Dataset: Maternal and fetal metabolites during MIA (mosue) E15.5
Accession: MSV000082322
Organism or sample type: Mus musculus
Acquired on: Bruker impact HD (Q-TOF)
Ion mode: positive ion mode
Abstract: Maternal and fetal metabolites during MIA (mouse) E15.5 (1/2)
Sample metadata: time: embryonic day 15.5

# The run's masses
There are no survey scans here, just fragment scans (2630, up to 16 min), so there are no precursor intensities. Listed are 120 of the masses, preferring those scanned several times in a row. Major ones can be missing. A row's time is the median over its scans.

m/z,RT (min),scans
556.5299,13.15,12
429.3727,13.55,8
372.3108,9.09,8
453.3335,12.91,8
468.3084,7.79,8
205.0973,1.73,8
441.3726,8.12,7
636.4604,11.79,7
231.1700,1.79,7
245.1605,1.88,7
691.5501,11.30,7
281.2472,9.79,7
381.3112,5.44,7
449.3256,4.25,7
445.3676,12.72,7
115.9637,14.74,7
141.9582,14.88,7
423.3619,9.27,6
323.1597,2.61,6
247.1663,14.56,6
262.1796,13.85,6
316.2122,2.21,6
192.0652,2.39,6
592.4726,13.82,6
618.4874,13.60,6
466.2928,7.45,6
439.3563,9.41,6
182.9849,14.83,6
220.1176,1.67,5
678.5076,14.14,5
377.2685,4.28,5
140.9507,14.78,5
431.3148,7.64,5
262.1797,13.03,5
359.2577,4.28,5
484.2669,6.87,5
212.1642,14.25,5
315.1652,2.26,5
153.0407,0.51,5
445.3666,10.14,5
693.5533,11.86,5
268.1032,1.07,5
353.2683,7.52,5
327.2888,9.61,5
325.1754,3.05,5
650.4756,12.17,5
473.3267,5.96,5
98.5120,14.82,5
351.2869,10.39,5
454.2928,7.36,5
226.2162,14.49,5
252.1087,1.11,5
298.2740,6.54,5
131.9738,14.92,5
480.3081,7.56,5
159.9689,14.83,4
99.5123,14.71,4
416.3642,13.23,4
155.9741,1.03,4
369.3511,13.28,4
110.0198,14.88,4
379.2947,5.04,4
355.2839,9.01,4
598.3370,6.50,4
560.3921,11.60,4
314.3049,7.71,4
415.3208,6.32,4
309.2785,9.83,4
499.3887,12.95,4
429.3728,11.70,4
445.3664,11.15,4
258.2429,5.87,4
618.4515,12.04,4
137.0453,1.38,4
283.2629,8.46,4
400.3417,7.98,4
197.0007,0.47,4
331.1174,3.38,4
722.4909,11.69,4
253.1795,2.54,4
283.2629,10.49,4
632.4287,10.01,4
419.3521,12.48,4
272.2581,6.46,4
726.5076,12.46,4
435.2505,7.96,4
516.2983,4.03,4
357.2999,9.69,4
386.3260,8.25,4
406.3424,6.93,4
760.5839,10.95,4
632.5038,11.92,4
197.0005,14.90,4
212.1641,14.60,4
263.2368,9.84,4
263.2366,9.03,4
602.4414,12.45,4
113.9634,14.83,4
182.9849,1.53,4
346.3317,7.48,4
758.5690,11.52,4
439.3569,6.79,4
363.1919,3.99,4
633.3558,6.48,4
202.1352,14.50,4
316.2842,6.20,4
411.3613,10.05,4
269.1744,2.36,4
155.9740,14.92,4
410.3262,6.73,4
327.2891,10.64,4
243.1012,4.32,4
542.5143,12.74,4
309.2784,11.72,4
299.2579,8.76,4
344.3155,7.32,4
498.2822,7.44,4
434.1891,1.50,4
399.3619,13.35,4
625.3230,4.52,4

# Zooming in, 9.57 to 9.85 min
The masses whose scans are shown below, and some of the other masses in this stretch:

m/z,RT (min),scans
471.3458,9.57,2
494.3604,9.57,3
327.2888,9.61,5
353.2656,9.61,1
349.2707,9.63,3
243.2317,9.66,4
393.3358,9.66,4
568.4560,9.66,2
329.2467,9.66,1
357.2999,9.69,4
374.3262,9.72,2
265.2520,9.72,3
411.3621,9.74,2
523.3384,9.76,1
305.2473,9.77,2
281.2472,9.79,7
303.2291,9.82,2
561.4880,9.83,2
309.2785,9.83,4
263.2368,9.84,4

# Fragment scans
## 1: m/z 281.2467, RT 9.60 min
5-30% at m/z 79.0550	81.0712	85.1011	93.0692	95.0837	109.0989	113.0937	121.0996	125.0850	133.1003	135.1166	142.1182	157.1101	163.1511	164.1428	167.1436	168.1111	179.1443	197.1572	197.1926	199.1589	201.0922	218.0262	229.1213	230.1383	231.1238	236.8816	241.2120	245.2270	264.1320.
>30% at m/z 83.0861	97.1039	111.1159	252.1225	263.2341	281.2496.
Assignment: By mass alone: 135.1166 C10H15+, 93.0692 C7H9+, 85.1011 C6H13+.

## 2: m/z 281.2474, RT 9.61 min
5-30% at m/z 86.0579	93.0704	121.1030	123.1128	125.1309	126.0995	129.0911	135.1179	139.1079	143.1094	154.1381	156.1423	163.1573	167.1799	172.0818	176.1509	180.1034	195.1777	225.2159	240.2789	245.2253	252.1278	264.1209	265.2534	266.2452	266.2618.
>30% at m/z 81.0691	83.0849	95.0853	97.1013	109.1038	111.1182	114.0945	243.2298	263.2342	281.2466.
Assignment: The ion is C18H33O2+.

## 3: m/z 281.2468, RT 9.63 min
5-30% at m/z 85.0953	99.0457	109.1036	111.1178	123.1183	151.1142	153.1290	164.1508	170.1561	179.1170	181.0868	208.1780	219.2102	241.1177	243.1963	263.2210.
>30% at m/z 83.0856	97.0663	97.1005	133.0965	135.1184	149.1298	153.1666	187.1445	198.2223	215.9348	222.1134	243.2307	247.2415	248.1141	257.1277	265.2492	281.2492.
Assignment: By mass alone: 97.1005 C7H13+, 83.0856 C6H11+.

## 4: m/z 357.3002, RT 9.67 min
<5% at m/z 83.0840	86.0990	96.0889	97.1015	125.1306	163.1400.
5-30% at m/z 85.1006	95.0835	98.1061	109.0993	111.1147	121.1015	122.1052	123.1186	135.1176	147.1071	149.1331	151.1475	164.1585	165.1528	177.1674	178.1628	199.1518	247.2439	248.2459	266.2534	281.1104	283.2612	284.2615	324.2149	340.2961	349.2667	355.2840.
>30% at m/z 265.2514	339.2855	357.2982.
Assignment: Tentative composition C21H41O4+. Another ion of the same compound would help confirm this.

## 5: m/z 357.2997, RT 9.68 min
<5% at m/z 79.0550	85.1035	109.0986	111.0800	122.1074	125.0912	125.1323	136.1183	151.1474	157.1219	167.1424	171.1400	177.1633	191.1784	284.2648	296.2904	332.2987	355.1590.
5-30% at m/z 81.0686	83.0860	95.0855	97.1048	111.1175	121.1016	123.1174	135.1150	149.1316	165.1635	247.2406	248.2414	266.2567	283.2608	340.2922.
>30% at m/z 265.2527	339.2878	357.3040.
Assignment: Losses from the precursor: H2O to 339.2878. Candidate ion formulas, none certain: C21H41O4+, score 0.93. If right, neutral C21H40O4, [M+H]+. Under C21H41O4+: assigned ions: 339.2878 C21H39O3+, 265.2527 C18H33O+, 247.2406 C18H31+, 167.1424 C11H19O+, 165.1635 C12H21+, 157.1219 C9H17O2+, 151.1474 C11H19+, 149.1316 C11H17+, 123.1174 C9H15+, 121.1016 C9H13+, 111.1175 C8H15+, 95.0855 C7H11+, 83.0860 C6H11+, 79.0550 C6H7+. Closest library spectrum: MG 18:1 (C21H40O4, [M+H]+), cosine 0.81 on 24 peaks; too weak to name it.

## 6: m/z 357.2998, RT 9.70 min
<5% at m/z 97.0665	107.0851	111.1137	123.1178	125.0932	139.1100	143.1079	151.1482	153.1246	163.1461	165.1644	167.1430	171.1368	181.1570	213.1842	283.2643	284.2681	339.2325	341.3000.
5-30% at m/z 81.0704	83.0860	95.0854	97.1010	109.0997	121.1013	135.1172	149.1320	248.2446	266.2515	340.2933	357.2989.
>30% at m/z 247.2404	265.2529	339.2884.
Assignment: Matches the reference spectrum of MG 18:1: C21H40O4, ion [M+H]+.
Annotated peaks:
m/z 81.0704 C6H9+
m/z 83.0860 C6H11+
m/z 95.0854 C7H11+
m/z 97.1010 C7H13+
m/z 107.0851 C8H11+
m/z 121.1013 C9H13+
m/z 135.1172 C10H15+
m/z 149.1320 C11H17+
m/z 151.1482 C11H19+
m/z 165.1644 C12H21+ loss of C9H20O4
m/z 167.1430 C11H19O+ loss of C10H22O3
m/z 171.1368 C10H19O2+ loss of C11H22O2
m/z 213.1842 C13H25O2+ loss of C8H16O2
m/z 265.2529 C18H33O+ loss of C3H8O3
m/z 339.2884 C21H39O3+ loss of H2O
m/z 357.2989 C21H41O4+ precursor

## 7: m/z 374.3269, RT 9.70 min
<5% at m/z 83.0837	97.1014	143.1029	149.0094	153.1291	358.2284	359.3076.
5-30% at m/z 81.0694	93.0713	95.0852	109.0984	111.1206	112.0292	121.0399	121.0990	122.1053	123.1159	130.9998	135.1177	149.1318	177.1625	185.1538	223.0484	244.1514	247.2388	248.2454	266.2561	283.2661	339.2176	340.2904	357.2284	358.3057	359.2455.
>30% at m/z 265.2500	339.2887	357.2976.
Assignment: Comes out with scan 6, and together they fit one molecule, C21H40O4, as [M+H]+ there and [M+NH4]+ here. So this ion is probably C21H44NO4+.

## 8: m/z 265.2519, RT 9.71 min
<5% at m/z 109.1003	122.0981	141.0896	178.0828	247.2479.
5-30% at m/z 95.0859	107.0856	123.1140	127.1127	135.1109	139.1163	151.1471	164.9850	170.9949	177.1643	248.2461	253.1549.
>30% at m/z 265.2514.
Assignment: Tentative composition C18H33O+.

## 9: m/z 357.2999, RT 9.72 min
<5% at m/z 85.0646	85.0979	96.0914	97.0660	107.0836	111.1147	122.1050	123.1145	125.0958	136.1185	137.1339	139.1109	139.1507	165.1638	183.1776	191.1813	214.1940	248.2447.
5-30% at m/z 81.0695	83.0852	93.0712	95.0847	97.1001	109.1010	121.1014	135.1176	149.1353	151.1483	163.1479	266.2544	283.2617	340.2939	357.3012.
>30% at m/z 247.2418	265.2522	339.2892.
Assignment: C21H40O4, seen as [M+H]+: MG 18:1.
Annotated peaks:
m/z 81.0695 C6H9+
m/z 83.0852 C6H11+
m/z 85.0646 C5H9O+
m/z 95.0847 C7H11+
m/z 97.1001 C7H13+
m/z 109.1010 C8H13+
m/z 121.1014 C9H13+
m/z 125.0958 C8H13O+
m/z 139.1109 C9H15O+
m/z 151.1483 C11H19+
m/z 163.1479 C12H19+
m/z 165.1638 C12H21+ loss of C9H20O4
m/z 247.2418 C18H31+
m/z 265.2522 C18H33O+ loss of C3H8O3
m/z 283.2617 C18H35O2+ loss of C3H6O2
m/z 339.2892 C21H39O3+ loss of H2O
m/z 357.3012 C21H41O4+ precursor

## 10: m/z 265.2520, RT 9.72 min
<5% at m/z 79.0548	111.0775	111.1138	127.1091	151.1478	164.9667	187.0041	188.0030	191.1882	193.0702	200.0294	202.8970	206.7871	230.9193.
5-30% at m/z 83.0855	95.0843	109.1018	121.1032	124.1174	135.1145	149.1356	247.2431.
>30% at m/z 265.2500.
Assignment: By mass alone: 151.1478 C11H19+, 83.0855 C6H11+.

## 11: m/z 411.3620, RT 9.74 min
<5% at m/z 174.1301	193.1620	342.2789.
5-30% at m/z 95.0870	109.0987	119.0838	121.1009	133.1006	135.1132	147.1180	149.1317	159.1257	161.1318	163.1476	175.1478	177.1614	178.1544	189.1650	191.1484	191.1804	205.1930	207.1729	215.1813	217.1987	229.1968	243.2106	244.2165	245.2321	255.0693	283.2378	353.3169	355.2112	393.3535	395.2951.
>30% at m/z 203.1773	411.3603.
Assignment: The ion is C29H47O+.

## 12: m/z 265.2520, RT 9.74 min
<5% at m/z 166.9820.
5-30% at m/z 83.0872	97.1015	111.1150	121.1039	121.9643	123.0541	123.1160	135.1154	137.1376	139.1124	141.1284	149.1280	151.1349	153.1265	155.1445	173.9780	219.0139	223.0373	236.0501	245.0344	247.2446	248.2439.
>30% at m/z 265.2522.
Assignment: The ion is C18H33O+.

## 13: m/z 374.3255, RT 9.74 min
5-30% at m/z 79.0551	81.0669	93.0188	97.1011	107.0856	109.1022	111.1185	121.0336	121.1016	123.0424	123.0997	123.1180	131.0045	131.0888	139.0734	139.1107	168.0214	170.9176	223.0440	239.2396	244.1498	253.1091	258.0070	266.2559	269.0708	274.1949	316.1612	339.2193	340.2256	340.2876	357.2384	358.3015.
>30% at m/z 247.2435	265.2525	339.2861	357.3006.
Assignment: Elutes with scan 6, and the two masses fit one molecule, C21H40O4, as [M+H]+ there and [M+NH4]+ here. That would make the ion C21H44NO4+.

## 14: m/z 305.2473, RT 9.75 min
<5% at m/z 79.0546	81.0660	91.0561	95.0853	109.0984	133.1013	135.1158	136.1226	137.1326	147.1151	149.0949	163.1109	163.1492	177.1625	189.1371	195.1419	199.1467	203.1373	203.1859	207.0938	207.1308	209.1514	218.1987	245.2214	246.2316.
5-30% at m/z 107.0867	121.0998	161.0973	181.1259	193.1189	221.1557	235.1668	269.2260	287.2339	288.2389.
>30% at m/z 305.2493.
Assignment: Losses from the precursor: 2 H2O to 269.2260. By mass alone: 137.1326 C10H17+, 133.1013 C10H13+, 95.0853 C7H11+, 79.0546 C6H7+.

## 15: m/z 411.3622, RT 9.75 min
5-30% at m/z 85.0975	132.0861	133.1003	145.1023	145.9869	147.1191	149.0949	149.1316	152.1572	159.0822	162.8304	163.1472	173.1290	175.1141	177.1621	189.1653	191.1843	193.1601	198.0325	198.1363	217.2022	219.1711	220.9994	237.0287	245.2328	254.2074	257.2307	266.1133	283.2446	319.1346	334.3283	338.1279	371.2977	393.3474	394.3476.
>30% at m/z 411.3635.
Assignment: The ion is C29H47O+. A better scan would help confirm this.

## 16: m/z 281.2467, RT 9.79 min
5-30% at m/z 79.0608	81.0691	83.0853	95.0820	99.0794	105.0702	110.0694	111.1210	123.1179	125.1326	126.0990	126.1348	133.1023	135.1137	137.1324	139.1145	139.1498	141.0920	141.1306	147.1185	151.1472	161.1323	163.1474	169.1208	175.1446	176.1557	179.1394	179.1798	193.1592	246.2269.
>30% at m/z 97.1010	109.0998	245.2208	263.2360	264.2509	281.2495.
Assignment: The ion is C18H33O2+.

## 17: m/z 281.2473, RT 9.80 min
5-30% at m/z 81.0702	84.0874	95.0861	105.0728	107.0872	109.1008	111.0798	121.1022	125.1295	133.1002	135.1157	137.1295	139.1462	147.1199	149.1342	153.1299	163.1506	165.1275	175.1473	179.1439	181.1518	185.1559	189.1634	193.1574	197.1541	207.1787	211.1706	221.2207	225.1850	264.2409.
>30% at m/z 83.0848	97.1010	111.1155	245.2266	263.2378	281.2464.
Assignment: C18H33O2+; most likely C18H32O2 as [M+H]+. No structure assigned.

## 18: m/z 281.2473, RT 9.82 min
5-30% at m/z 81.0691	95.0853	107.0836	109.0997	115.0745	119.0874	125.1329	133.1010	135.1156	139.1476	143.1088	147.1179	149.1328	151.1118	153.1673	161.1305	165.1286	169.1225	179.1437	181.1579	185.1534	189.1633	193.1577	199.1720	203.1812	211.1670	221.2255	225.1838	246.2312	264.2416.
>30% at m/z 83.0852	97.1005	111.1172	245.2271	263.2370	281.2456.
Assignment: The ion is C18H33O2+. Estimated probability 1.00.
Annotated peaks:
m/z 81.0691 C6H9+
m/z 83.0852 C6H11+ loss of C12H22O2
m/z 95.0853 C7H11+ loss of C11H22O2
m/z 97.1005 C7H13+ loss of C11H20O2
m/z 111.1172 C8H15+ loss of C10H18O2
m/z 115.0745 C6H11O2+ loss of C12H22
m/z 125.1329 C9H17+ loss of C9H16O2
m/z 133.1010 C10H13+
m/z 135.1156 C10H15+ loss of C8H18O2
m/z 139.1476 C10H19+ loss of C8H14O2
m/z 149.1328 C11H17+ loss of C7H16O2
m/z 151.1118 C10H15O+ loss of C8H18O
m/z 169.1225 C10H17O2+ loss of C8H16
m/z 179.1437 C12H19O+ loss of C6H14O
m/z 181.1579 C12H21O+ loss of C6H12O
m/z 185.1534 C11H21O2+ loss of C7H12
m/z 193.1577 C13H21O+ loss of C5H12O
m/z 221.2255 C16H29+ loss of C2H4O2
m/z 225.1838 C14H25O2+ loss of C4H8
m/z 263.2370 C18H31O+ loss of H2O
m/z 281.2456 C18H33O2+ precursor

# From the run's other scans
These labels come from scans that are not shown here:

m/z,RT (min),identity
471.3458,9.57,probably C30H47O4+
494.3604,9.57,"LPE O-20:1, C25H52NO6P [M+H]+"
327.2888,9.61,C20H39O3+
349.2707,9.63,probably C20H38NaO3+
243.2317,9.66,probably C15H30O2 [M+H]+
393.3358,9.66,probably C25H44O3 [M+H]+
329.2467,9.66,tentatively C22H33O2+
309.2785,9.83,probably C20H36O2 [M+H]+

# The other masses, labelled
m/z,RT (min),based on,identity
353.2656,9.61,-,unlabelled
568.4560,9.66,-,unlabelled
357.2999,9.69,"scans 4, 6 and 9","putatively MG 18:1, C21H40O4 [M+H]+"
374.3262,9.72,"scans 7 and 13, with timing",probably [M+NH4]+ of the molecule that gives 357.2999 (putatively MG 18:1)
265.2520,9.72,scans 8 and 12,tentatively C18H33O+
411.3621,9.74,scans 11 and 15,probably C29H47O+
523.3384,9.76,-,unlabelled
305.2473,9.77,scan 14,unlabelled
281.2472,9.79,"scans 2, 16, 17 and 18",probably C18H32O2 [M+H]+
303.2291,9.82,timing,probably [M+Na]+ of the molecule that gives 281.2472 (C18H32O2)
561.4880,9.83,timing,probably [2M+H]+ of the molecule that gives 281.2472 (C18H32O2)
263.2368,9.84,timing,probably [M+H-H2O]+ of the molecule that gives 281.2472 (C18H32O2)

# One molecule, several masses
- At 9.69 min, 2 masses probably come from one molecule, putatively MG 18:1 (C21H40O4): 357.2999 [M+H]+ and 374.3262 [M+NH4]+.
- At 9.79 min, 4 masses probably come from one molecule, C18H32O2: 281.2472 [M+H]+, 303.2291 [M+Na]+, 263.2368 [M+H-H2O]+ and 561.4880 [2M+H]+.